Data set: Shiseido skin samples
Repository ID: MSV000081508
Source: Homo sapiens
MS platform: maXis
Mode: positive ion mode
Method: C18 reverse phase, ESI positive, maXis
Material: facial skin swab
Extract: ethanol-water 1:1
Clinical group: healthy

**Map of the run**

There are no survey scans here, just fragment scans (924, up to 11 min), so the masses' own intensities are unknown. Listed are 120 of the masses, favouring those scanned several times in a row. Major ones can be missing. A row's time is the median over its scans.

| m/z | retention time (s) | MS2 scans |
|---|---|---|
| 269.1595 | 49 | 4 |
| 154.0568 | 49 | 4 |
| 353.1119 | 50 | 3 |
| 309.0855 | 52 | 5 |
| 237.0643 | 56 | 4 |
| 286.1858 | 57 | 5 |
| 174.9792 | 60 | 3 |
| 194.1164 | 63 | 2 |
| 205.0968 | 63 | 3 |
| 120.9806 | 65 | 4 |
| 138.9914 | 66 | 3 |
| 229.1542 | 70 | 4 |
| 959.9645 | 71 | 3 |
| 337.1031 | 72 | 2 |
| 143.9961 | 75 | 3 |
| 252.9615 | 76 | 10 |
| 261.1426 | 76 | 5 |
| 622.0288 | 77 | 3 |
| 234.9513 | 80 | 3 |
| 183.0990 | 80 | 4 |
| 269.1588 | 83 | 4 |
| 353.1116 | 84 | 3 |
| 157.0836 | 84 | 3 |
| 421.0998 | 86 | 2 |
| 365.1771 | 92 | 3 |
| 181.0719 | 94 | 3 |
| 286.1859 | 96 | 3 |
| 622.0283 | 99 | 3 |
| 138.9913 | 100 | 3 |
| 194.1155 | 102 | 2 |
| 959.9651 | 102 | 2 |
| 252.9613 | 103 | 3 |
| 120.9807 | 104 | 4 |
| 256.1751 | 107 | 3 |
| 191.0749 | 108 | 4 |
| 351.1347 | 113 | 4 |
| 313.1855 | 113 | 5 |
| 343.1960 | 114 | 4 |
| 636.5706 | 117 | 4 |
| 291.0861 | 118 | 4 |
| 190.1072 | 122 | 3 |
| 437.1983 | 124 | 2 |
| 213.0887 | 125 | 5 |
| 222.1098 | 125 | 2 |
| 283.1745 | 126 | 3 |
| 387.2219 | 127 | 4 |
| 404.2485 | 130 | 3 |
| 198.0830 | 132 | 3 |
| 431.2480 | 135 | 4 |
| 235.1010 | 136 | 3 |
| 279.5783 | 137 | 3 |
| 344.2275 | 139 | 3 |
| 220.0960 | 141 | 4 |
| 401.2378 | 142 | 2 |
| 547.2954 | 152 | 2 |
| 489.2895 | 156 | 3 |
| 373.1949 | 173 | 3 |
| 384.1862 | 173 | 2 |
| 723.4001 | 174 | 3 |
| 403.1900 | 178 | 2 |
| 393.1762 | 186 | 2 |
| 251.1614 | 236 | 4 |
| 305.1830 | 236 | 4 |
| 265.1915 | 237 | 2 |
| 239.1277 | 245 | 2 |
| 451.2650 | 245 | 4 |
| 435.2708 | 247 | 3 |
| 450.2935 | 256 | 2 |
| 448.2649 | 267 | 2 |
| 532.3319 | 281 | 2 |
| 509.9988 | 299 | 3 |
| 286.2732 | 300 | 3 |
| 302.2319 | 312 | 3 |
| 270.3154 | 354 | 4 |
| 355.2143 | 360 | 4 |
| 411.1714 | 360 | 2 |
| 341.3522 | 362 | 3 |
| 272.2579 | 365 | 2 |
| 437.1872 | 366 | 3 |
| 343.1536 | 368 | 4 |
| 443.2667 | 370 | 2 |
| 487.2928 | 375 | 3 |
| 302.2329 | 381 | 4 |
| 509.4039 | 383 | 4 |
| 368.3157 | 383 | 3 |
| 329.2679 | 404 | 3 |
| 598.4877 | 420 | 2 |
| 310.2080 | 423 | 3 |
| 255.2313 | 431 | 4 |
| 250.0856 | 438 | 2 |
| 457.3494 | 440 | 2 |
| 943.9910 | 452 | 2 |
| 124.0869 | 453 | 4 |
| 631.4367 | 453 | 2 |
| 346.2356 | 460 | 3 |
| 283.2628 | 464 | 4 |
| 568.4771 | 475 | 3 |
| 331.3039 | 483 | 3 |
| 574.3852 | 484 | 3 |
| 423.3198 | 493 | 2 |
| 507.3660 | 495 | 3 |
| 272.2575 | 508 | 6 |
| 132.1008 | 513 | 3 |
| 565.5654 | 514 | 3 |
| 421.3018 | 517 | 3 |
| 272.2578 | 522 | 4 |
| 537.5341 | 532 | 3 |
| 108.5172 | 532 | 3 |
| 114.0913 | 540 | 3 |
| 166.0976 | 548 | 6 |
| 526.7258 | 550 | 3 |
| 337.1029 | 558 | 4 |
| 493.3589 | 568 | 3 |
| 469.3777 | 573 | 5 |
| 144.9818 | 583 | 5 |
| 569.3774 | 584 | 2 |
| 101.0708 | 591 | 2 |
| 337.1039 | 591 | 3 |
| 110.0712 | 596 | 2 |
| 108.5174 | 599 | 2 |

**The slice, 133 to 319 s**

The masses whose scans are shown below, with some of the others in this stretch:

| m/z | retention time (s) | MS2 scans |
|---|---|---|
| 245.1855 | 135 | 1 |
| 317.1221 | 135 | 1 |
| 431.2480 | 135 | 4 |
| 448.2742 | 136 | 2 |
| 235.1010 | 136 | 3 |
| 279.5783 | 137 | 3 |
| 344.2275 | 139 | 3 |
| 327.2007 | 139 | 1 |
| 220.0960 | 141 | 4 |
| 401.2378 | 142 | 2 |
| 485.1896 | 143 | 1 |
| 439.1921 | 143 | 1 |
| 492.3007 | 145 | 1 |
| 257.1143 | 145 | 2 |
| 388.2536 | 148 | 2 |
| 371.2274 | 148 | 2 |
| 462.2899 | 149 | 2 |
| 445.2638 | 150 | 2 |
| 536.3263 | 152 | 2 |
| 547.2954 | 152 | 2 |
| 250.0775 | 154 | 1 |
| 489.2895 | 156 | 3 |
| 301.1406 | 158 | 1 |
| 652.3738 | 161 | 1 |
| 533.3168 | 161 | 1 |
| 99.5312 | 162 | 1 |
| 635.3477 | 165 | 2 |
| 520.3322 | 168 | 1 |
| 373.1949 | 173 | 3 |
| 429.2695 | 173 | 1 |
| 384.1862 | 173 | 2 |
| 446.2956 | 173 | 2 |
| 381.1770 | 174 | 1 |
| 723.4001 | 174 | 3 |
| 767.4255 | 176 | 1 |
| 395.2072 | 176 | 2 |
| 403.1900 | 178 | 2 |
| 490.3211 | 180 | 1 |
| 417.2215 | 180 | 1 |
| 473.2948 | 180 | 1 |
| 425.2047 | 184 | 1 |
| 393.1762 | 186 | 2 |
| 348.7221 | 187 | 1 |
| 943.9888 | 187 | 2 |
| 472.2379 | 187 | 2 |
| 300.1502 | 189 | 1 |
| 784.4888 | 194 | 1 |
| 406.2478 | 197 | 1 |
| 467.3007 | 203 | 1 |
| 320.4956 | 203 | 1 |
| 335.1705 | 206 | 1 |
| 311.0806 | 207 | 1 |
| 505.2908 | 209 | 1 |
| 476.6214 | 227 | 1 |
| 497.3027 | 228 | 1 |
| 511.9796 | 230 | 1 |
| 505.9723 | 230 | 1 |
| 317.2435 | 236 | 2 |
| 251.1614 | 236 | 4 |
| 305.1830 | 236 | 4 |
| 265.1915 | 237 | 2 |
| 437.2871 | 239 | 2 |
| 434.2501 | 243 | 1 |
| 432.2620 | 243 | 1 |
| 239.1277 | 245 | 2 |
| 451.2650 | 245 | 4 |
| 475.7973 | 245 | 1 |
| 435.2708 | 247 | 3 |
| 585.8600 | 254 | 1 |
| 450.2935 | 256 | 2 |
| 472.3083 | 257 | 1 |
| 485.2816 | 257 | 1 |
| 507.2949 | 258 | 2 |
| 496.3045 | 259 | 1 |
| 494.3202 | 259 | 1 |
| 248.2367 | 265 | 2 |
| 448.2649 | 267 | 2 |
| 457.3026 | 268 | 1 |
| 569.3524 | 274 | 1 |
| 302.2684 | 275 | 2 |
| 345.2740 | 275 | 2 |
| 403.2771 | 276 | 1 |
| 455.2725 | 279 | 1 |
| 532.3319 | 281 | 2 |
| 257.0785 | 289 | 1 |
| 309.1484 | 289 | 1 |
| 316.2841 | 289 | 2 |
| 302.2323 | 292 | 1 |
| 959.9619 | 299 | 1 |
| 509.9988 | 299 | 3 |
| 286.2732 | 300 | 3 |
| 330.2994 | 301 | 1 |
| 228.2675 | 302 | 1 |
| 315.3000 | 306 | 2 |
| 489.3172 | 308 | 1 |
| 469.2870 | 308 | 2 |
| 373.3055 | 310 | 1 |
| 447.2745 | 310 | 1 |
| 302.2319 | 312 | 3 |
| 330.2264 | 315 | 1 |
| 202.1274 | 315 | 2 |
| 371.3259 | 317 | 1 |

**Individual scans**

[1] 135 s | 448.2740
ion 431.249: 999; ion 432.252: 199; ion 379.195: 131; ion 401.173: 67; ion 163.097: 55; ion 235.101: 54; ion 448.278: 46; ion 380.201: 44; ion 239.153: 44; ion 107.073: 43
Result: Tentative formulas, best first: C22H42NO6S+, score 0.41. Losses from the precursor: NH3 to 431.249.

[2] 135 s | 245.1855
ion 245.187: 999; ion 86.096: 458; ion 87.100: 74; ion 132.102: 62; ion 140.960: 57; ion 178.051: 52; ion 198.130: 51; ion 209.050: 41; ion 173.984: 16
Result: Likely formula C12H24N2O3 ([M+H]+, ion C12H25N2O3+). This scan alone may not settle the call.
Fragment ions:
- 86.096 C5H12N+ (C7H13NO3 lost)
- 132.102 C6H14NO2+ (C6H11NO lost)
- 245.187 C12H25N2O3+ precursor
Structure candidates for C12H24N2O3 [M+H]+, most likely first:
- Leucylleucine, CC(C)CC(N)C(=O)NC(CC(C)C)C(=O)O (0.32)
- H-Leu-Ile-OH, CCC(C)C(NC(=O)C(N)CC(C)C)C(=O)O (0.07)
- H-Ile-Leu-OH, CCC(C)C(N)C(=O)NC(CC(C)C)C(=O)O (0.04)
- none of these (0.57)

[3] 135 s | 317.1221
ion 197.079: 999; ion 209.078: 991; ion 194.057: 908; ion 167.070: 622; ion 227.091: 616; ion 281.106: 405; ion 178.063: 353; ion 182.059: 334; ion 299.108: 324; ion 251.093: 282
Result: Ion formula probably C14H21O8+.
Fragment ions:
- 167.070 C9H11O3+ (C5H10O5 lost)
- 197.079 C10H13O4+ (C4H8O4 lost)
- 227.091 C11H15O5+ (C3H6O3 lost)
- 251.093 C13H15O5+

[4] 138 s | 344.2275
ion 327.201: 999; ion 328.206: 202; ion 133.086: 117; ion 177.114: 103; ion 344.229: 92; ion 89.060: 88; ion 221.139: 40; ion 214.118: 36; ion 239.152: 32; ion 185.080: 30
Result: Best structure, with high confidence: heptaethylene glycol, OCCOCCOCCOCCOCCOCCOCCO (C14H30O8, [M+NH4]+).
Fragment ions:
- 89.060 C4H9O2+ from *CCOCCO
- 133.086 C6H13O3+ from *CCOCCOCCO
- 177.114 C8H17O4+ from *CCOCCOCCOCCO
- 327.201 C14H31O8+ (NH3 lost)
- 344.229 C14H34NO8+ precursor
Structure candidates for C14H30O8 [M+NH4]+, most likely first:
- heptaethylene glycol, OCCOCCOCCOCCOCCOCCOCCO (0.96)
- none of these (0.04)

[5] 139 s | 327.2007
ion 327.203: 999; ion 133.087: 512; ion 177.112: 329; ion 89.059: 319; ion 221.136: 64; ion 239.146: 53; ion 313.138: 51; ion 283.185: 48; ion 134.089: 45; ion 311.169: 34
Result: Elutes with scan 4, and together they fit one molecule, C14H30O8, as [M+NH4]+ there and [M+H]+ here. Best structure, with high confidence: heptaethylene glycol, OCCOCCOCCOCCOCCOCCOCCO (C14H30O8, [M+H]+).
Fragment ions:
- 89.059 C4H9O2+ from *CCOCCO
- 133.087 C6H13O3+ from *CCOCCOCCO
- 177.112 C8H17O4+ from *CCOCCOCCOCCO
- 221.136 C10H21O5+ from *CCOCCOCCOCCOCCO
- 311.169 C13H27O8+ (CH4 lost)
- 327.203 C14H31O8+ precursor
Structure candidates for C14H30O8 [M+H]+, most likely first:
- heptaethylene glycol, OCCOCCOCCOCCOCCOCCOCCO (0.90)
- none of these (0.10)

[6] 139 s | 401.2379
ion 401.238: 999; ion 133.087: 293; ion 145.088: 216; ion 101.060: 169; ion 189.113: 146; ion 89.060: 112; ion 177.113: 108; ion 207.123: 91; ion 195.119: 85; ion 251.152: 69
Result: Likely formula C17H36O10 ([M+H]+, ion C17H37O10+).
Fragment ions:
- 89.060 C4H9O2+
- 101.060 C5H9O2+
- 133.087 C6H13O3+
- 145.088 C7H13O3+
- 177.113 C8H17O4+
- 189.113 C9H17O4+
- 195.119 C15H15+
- 207.123 C9H19O5+ (C8H18O5 lost)
- 251.152 C11H23O6+ (C6H14O4 lost)
- 401.238 C17H37O10+ precursor

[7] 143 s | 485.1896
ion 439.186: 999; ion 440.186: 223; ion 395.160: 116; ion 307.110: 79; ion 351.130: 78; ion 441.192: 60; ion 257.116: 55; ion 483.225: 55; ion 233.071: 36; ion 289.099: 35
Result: Tentative formulas, best first: C25H29N2O8+, score 0.25. Losses from the precursor: CH2O2 to 439.186.

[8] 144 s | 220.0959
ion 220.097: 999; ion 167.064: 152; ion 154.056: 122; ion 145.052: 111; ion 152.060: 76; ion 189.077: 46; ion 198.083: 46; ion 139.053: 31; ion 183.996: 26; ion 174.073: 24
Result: Ion formula probably C12H14NO3+. This scan alone may not settle the call.

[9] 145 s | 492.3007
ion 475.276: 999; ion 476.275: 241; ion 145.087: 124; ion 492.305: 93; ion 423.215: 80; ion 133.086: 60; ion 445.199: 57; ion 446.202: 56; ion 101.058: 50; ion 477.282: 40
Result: Ion formula probably C20H46NO12+.
Fragment ions:
- 133.086 C6H13O3+
- 145.087 C7H13O3+
- 475.276 C20H43O12+ (NH3 lost)
- 476.275 C19H42NO12+ (CH4 lost)
- 492.305 C20H46NO12+ precursor

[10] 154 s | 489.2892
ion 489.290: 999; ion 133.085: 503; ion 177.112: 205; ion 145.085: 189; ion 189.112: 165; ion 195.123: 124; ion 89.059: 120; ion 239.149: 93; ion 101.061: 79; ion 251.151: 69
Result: Likely formula C21H44O12 ([M+H]+, ion C21H45O12+).
Fragment ions:
- 89.059 C4H9O2+
- 101.061 C5H9O2+
- 133.085 C6H13O3+
- 145.085 C7H13O3+
- 177.112 C8H17O4+
- 189.112 C9H17O4+
- 195.123 C8H19O5+
- 239.149 C10H23O6+
- 251.151 C11H23O6+
- 489.290 C21H45O12+ precursor

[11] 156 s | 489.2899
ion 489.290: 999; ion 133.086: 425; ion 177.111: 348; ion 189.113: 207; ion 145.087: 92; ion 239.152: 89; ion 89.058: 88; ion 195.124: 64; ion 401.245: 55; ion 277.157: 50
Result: Likely formula C21H44O12 ([M+H]+, ion C21H45O12+).
Fragment ions:
- 89.058 C4H9O2+
- 133.086 C6H13O3+
- 145.087 C7H13O3+
- 177.111 C8H17O4+
- 189.113 C9H17O4+
- 195.124 C8H19O5+
- 239.152 C10H23O6+
- 489.290 C21H45O12+ precursor

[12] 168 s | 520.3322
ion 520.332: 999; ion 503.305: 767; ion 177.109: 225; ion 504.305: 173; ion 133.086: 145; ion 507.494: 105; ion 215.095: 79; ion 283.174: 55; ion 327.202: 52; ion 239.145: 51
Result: Composition C22H50NO12+; not identified further. Another ion of the same compound would help confirm this.
Fragment ions:
- 133.086 C6H13O3+
- 239.145 C17H19O+
- 283.174 C12H27O7+
- 327.202 C14H31O8+ (C8H19NO4 lost)
- 503.305 C22H47O12+ (NH3 lost)
- 504.305 C21H46NO12+ (CH4 lost)
- 520.332 C22H50NO12+ precursor

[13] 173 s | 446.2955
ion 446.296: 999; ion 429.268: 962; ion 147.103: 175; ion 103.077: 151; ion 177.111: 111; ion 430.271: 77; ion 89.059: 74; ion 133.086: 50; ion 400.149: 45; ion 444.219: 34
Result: Likely formula C19H40O10 ([M+NH4]+, ion C19H44NO10+).
Fragment ions:
- 89.059 C4H9O2+
- 103.077 C5H11O2+
- 133.086 C6H13O3+
- 147.103 C7H15O3+
- 177.111 C8H17O4+
- 429.268 C19H41O10+ (NH3 lost)
- 446.296 C19H44NO10+ precursor
Structure candidates for C19H40O10 [M+NH4]+, most likely first:
- nonaethylene glycol monomethyl ether, COCCOCCOCCOCCOCCOCCOCCOCCOCCO (0.51)
- CC(CO)OCCOCCOCCOCCOCCOCCOCCOCCO (in silico) (0.03)
- none of these (0.46)

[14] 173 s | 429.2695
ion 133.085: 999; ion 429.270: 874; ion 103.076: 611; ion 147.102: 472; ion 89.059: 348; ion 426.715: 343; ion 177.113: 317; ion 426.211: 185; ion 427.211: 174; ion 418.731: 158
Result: Appears at about the same time as scan 13, and together they fit one molecule, C19H40O10, as [M+NH4]+ there and [M+H]+ here. That would make the ion C19H41O10+.
Fragment ions:
- 89.059 C4H9O2+
- 103.076 C5H11O2+
- 133.085 C6H13O3+
- 147.102 C7H15O3+
- 177.113 C8H17O4+
- 429.270 C19H41O10+ precursor

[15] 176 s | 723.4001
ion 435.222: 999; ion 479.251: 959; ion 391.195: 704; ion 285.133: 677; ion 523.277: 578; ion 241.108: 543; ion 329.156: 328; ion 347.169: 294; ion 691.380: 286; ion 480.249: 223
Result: No confident match or formula.

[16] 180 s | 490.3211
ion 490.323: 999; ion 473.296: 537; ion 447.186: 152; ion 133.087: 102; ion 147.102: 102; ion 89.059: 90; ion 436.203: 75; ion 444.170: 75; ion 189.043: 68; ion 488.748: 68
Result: [M+NH4]+ of C21H44O11; best candidate, uncertain: COCCOCCOCCOCCOCCOCCOCCOCCOCCOCCO. This scan alone may not settle the call.
Fragment ions:
- 89.059 C4H9O2+
- 133.087 C6H13O3+
- 147.102 C7H15O3+
- 473.296 C21H45O11+ (NH3 lost)
- 490.323 C21H48NO11+ precursor
Structure candidates for C21H44O11 [M+NH4]+, most likely first:
- COCCOCCOCCOCCOCCOCCOCCOCCOCCOCCO (0.60)
- none of these (0.40)

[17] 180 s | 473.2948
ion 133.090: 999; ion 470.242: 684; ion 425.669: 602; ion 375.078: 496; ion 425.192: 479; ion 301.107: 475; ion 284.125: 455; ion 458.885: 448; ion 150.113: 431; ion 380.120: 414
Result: Comes out with scan 16, and the two masses fit one molecule, C21H44O11, as [M+NH4]+ there and [M+H]+ here. That would make the ion C21H45O11+.

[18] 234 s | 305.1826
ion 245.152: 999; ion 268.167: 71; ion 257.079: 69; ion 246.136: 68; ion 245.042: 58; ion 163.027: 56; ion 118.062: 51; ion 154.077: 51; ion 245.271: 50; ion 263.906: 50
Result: Tentative formulas, best first: C12H25N4O5+, score 0.10.

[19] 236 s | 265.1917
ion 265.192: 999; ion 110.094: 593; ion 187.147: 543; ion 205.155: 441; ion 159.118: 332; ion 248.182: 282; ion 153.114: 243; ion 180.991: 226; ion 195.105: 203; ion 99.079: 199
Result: Ion formula probably C15H25N2O2+. This scan alone may not settle the call.

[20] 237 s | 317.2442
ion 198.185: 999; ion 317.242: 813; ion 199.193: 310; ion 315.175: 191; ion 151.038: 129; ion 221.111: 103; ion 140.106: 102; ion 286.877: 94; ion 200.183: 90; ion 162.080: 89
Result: Ion formula probably C16H33N2O4+.
Fragment ions:
- 140.106 C8H14NO+ (C8H19NO3 lost)
- 151.038 C8H7O3+
- 198.185 C12H24NO+ (C4H9NO3 lost)
- 317.242 C16H33N2O4+ precursor
Structure candidates for C16H32N2O4 [M+H]+, most likely first:
- 2-[2-(decanoylamino)ethyl-(2-hydroxyethyl)amino]acetic acid, CCCCCCCCCC(=O)NCCN(CCO)CC(=O)O (0.44)
- none of these (0.56)

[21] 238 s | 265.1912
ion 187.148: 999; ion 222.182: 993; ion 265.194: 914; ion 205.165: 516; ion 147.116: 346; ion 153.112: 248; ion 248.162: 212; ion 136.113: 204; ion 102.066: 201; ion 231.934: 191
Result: Ion formula probably C15H25N2O2+.

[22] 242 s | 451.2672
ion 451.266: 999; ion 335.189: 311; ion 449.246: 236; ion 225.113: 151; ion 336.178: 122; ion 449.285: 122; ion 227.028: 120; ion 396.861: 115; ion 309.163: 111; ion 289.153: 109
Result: Unknown.

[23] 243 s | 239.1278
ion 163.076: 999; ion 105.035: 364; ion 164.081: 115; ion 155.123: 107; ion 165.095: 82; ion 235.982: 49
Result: Likely formula C13H18O4 ([M+H]+, ion C13H19O4+).
Fragment ions:
- 105.035 C7H5O+ (C6H14O3 lost)
- 163.076 C10H11O2+ (C3H8O2 lost)

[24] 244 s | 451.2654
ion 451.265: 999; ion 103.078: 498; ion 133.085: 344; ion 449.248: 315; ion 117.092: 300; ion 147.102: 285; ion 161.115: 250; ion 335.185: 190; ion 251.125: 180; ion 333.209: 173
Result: Not annotated.

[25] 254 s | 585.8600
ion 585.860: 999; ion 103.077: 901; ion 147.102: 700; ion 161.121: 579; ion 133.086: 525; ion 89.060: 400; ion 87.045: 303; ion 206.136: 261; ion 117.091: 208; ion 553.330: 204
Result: By mass alone: 89.060 C4H9O2+, 87.045 C4H7O2+. Commonly read as 89.060 (polyethylene glycol unit), though other structures fit.

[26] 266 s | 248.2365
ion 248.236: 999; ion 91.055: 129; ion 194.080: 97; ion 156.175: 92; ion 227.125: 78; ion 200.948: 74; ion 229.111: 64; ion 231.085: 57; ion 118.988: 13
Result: Ion formula probably C17H30N+.

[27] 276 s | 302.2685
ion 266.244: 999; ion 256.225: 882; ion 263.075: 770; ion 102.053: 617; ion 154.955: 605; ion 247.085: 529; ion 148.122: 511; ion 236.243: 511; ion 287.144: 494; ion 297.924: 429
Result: Ion formula probably C17H36NO3+. This scan alone may not settle the call.

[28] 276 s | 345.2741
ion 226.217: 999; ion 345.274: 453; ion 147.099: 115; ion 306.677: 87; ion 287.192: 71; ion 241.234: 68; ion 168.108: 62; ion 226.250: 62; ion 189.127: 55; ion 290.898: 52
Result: Likely formula C18H36N2O4 ([M+H]+, ion C18H37N2O4+). This scan alone may not settle the call.
Fragment ions:
- 189.127 C13H17O+
- 226.217 C14H28NO+ (C4H9NO3 lost)
- 345.274 C18H37N2O4+ precursor
Structure candidates for C18H36N2O4 [M+H]+, most likely first:
- CCCCCCCCCCCC(=O)NCCN(CCO)CC(=O)O (0.35)
- CCCCCCCCCCCC(=O)N(CCO)CCNCC(=O)O (0.03)
- none of these (0.62)

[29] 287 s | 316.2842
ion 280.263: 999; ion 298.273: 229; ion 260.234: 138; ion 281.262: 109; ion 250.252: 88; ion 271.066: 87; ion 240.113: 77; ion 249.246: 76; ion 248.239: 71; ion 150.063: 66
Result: Ion formula probably C18H38NO3+.
Fragment ions:
- 248.239 C17H30N+
- 250.252 C17H32N+
- 280.263 C18H34NO+ (2 H2O lost)
- 298.273 C18H36NO2+ (H2O lost)
Structure candidates for C18H37NO3 [M+H]+, most likely first:
- Prosopine, CC(O)CCCCCCCCCCC1CCC(O)C(CO)N1 (0.15)
- 2-(hydroxymethyl)-5-tridecylpyrrolidine-3,4-diol, CCCCCCCCCCCCCC1NC(CO)C(O)C1O (0.04)
- none of these (0.81)

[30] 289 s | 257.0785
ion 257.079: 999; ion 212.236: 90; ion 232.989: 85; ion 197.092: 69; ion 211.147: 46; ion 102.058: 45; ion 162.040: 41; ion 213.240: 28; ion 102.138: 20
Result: Ion formula probably C13H14NaO4+. Another ion of the same compound would help confirm this.

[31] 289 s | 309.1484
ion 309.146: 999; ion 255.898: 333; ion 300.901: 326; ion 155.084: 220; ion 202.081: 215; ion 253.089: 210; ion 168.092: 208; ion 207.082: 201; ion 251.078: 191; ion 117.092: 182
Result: Ion formula probably C20H21O3+. This scan alone may not settle the call.

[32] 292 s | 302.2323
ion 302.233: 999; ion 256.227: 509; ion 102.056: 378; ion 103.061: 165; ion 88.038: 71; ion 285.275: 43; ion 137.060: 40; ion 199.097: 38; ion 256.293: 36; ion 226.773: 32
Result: Tentatively 2-[carboxymethyl(dodecyl)amino]acetic acid, CCCCCCCCCCCCN(CC(=O)O)CC(=O)O or a related isomer (C16H31NO4, [M+H]+).
Fragment ions:
- 88.038 C3H6NO2+
- 102.056 C4H8NO2+
- 137.060 C8H9O2+
- 256.227 C15H30NO2+ (CH2O2 lost)
- 302.233 C16H32NO4+ precursor

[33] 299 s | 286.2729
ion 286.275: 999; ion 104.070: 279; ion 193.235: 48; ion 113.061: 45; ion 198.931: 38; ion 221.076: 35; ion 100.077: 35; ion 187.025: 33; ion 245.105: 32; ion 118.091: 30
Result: Ion formula probably C17H36NO2+. This scan alone may not settle the call.
Fragment ions:
- 100.077 C5H10NO+ (C12H26O lost)
- 104.070 C4H10NO2+ (C13H26 lost)
- 113.061 C6H9O2+
- 286.275 C17H36NO2+ precursor

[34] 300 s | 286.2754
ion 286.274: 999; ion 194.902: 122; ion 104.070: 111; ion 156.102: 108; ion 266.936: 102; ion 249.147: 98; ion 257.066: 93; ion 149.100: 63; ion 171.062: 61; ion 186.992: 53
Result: Ion formula probably C17H36NO2+. This scan alone may not settle the call.

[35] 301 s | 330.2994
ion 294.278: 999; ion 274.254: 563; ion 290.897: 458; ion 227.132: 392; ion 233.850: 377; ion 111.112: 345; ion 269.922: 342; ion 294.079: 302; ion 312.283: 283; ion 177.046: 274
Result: Ion formula probably C19H40NO3+. Some main peaks are unassigned, so the spectrum may be mixed.

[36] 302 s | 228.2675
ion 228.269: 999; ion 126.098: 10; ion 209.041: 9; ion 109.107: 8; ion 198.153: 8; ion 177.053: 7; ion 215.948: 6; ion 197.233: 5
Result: Ion formula probably C15H34N+. This scan alone may not settle the call.

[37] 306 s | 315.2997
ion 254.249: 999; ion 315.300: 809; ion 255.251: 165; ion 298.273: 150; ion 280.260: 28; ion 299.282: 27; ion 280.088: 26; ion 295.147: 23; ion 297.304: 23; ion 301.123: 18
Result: Ion formula probably C18H39N2O2+. This scan alone may not settle the call.
Fragment ions:
- 254.249 C16H32NO+ (C2H7NO lost)
- 298.273 C18H36NO2+ (NH3 lost)
- 315.300 C18H39N2O2+ precursor

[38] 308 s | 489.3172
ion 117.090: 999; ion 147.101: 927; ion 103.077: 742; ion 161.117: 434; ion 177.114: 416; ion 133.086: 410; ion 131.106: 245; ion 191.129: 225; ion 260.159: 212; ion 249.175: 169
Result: Ion formula probably C29H45O6+. This spectrum alone may not be enough to confirm it.
Fragment ions:
- 103.077 C5H11O2+
- 117.090 C6H13O2+
- 131.106 C7H15O2+
- 147.101 C7H15O3+
- 161.117 C8H17O3+
- 191.129 C9H19O4+
Structure candidates for C29H44O6 [M+H]+, most likely first:
- CC1(C)CCC2(C(=O)O)CCC3=C(CCC4C3(C)CCC3C4(C)CC(O)C(O)C3(C)C(=O)O)C2C1 (0.16)
- none of these (0.84)

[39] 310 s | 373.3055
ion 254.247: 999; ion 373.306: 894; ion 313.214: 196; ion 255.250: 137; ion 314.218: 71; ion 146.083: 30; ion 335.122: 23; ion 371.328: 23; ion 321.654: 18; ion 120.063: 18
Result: Tentatively CCCCCCCCCCCCCC(=O)NCCN(CCO)CC(=O)O or a related isomer (C20H40N2O4, [M+H]+). This scan alone may not settle the call.
Fragment ions:
- 254.247 C16H32NO+ (C4H9NO3 lost)
- 373.306 C20H41N2O4+ precursor

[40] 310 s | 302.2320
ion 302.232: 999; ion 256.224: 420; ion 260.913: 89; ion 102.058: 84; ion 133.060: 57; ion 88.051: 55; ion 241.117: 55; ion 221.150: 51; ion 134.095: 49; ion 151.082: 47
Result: Composition C16H32NO4+; not identified further. This scan alone may not settle the call.

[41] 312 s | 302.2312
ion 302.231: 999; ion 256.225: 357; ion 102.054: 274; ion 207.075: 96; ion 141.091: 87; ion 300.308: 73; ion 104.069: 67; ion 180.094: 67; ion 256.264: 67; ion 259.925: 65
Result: Ion formula probably C16H32NO4+.
Fragment ions:
- 102.054 C4H8NO2+
- 104.069 C4H10NO2+ (C12H22O2 lost)
- 141.091 C8H13O2+ (C8H19NO2 lost)
- 256.225 C15H30NO2+ (CH2O2 lost)
- 302.231 C16H32NO4+ precursor
Structure candidates for C16H31NO4 [M+H]+, most likely first:
- 2-[carboxymethyl(dodecyl)amino]acetic acid, CCCCCCCCCCCCN(CC(=O)O)CC(=O)O (0.25)
- none of these (0.75)

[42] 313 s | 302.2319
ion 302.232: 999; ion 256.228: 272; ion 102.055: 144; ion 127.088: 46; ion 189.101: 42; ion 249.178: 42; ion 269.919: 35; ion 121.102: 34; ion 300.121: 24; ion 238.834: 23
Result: Ion formula probably C16H32NO4+. This scan alone may not settle the call.
Fragment ions:
- 102.055 C4H8NO2+
- 121.102 C9H13+
- 256.228 C15H30NO2+ (CH2O2 lost)
- 302.232 C16H32NO4+ precursor
Structure candidates for C16H31NO4 [M+H]+, most likely first:
- 2-[carboxymethyl(dodecyl)amino]acetic acid, CCCCCCCCCCCCN(CC(=O)O)CC(=O)O (0.16)
- none of these (0.84)

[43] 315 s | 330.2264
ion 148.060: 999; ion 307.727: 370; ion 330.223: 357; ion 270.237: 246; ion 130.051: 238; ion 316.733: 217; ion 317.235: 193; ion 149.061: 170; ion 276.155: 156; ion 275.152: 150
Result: Ion formula probably C17H32NO5+.

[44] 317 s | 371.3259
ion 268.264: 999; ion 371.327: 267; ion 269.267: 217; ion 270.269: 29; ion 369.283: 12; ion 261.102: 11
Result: Ion formula probably C21H43N2O3+.
Fragment ions:
- 268.264 C17H34NO+ (C4H9NO2 lost)
- 371.327 C21H43N2O3+ precursor

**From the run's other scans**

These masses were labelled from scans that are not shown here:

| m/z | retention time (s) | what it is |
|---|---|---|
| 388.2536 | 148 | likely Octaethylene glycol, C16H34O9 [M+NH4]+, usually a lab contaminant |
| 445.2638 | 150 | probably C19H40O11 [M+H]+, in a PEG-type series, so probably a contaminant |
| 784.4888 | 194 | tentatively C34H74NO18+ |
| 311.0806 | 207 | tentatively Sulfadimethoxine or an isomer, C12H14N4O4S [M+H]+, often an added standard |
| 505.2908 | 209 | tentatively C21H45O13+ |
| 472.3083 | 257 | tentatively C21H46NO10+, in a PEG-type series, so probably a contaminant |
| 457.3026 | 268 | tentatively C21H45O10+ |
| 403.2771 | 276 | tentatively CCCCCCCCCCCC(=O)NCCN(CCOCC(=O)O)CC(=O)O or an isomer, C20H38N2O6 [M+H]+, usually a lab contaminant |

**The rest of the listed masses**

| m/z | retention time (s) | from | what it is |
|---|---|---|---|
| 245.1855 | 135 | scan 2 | probably C12H24N2O3 [M+H]+ |
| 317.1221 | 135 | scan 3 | tentatively C14H21O8+ |
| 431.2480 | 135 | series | likely an ethoxylated polymer, one of a series with steps of C2H4O |
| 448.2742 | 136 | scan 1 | unlabelled |
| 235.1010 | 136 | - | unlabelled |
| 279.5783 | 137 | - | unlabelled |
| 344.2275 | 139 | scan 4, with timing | probably [M+NH4]+ of the molecule that gives 327.2007 (heptaethylene glycol), usually a lab contaminant |
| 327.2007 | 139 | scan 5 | heptaethylene glycol, C14H30O8 [M+H]+, usually a lab contaminant |
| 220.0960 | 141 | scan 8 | tentatively C12H14NO3+ |
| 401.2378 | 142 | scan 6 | probably C17H36O10 [M+H]+, in a PEG-type series, so probably a contaminant |
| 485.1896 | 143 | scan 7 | unlabelled |
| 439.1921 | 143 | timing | probably [M+K]+ of the molecule that gives 401.2378 (C17H36O10), in a PEG-type series, so probably a contaminant |
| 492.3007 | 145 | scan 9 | tentatively C20H46NO12+ |
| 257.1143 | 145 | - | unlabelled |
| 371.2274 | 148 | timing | probably [M+H]+ of the molecule that gives 388.2536 (likely Octaethylene glycol), usually a lab contaminant |
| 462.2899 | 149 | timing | probably [M+NH4]+ of the molecule that gives 445.2638 (C19H40O11), in a PEG-type series, so probably a contaminant |
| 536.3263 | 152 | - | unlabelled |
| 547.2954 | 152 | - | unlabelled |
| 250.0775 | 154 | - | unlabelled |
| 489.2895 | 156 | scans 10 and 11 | probably C21H44O12 [M+H]+, in a PEG-type series, so probably a contaminant |
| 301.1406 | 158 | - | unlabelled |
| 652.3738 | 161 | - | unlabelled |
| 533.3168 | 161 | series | likely an ethoxylated polymer, one of a series with steps of C2H4O |
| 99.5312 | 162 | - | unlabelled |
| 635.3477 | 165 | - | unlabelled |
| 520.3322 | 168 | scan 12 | probably C22H50NO12+ |
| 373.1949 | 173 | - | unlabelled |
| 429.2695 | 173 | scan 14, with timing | probably [M+H]+ of the molecule that gives 446.2956 (C19H40O10) |
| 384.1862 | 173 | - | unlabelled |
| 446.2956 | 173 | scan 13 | probably C19H40O10 [M+NH4]+ |
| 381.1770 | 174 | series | likely an ethoxylated polymer, one of a series with steps of C2H4O |
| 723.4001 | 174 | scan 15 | unlabelled |
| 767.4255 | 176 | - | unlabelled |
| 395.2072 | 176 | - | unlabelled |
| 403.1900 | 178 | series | likely an ethoxylated polymer, one of a series with steps of C2H4O |
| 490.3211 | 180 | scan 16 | tentatively COCCOCCOCCOCCOCCOCCOCCOCCOCCOCCO, C21H44O11 [M+NH4]+, usually a lab contaminant |
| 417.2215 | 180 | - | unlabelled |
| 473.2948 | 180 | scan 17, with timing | probably [M+H]+ of the molecule that gives 490.3211 (tentatively COCCOCCOCCOCCOCCOCCOCCOCCOCCOCCO), usually a lab contaminant |
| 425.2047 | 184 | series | likely an ethoxylated polymer, one of a series with steps of C2H4O |
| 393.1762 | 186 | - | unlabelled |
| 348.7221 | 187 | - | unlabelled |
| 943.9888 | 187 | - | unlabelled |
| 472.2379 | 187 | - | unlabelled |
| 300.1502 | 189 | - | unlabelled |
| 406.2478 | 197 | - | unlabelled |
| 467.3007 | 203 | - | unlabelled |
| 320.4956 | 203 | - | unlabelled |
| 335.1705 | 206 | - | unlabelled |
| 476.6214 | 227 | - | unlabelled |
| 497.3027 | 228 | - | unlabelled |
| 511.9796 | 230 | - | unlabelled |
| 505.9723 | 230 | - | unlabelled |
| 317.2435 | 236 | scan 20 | tentatively C16H33N2O4+ |
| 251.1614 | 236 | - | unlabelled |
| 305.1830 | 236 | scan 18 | unlabelled |
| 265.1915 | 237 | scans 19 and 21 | tentatively C15H25N2O2+ |
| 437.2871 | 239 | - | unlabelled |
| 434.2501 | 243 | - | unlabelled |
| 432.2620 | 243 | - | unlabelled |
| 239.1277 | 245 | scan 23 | probably C13H18O4 [M+H]+ |
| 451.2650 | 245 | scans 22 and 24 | unlabelled |
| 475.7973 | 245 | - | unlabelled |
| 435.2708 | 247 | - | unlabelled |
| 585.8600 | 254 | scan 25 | unlabelled |
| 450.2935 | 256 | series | likely an ethoxylated polymer, one of a series with steps of C2H4O |
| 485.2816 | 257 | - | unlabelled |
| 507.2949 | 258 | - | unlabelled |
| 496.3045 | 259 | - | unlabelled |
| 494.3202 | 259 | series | likely an ethoxylated polymer, one of a series with steps of C2H4O |
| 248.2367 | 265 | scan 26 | tentatively C17H30N+ |
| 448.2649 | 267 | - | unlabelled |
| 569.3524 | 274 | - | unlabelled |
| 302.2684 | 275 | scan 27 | tentatively C17H36NO3+ |
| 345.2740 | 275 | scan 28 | probably C18H36N2O4 [M+H]+ |
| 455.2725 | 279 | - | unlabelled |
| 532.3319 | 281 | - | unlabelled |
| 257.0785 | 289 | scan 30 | tentatively C13H14NaO4+ |
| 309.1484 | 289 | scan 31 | tentatively C20H21O3+ |
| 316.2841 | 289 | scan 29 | tentatively C18H38NO3+ |
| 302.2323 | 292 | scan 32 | tentatively 2-[carboxymethyl(dodecyl)amino]acetic acid or an isomer, C16H31NO4 [M+H]+ |
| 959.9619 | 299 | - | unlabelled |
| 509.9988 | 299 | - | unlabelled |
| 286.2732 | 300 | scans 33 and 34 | tentatively C17H36NO2+ |
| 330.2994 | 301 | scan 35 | tentatively C19H40NO3+ (the spectrum may be mixed) |
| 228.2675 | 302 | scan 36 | tentatively C15H34N+ |
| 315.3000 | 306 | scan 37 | tentatively C18H39N2O2+ |
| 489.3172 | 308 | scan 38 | tentatively C29H45O6+ |
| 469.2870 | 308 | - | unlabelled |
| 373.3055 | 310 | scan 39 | tentatively CCCCCCCCCCCCCC(=O)NCCN(CCO)CC(=O)O or an isomer, C20H40N2O4 [M+H]+, usually a lab contaminant |
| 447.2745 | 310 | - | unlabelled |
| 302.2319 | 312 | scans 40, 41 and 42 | probably C16H32NO4+ |
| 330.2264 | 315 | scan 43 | tentatively C17H32NO5+ |
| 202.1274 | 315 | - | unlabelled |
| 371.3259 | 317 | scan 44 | tentatively C21H43N2O3+ |

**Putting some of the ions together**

- At 139 s, 2 masses probably come from one molecule, heptaethylene glycol (C14H30O8), usually a lab contaminant: 327.2007 [M+H]+ and 344.2275 [M+NH4]+.
- At 142 s, 2 masses probably come from one molecule, C17H36O10, in a PEG-type series, so probably a contaminant: 401.2378 [M+H]+ and 439.1921 [M+K]+.
- At 148 s, 2 masses probably come from one molecule, likely Octaethylene glycol (C16H34O9), usually a lab contaminant: 388.2536 [M+NH4]+ and 371.2274 [M+H]+.
- At 150 s, 2 masses probably come from one molecule, C19H40O11, in a PEG-type series, so probably a contaminant: 445.2638 [M+H]+ and 462.2899 [M+NH4]+.
- At 173 s, 2 masses probably come from one molecule, C19H40O10: 446.2956 [M+NH4]+ and 429.2695 [M+H]+.
- At 180 s, 2 masses probably come from one molecule, tentatively COCCOCCOCCOCCOCCOCCOCCOCCOCCOCCO (C21H44O11), usually a lab contaminant: 490.3211 [M+NH4]+ and 473.2948 [M+H]+.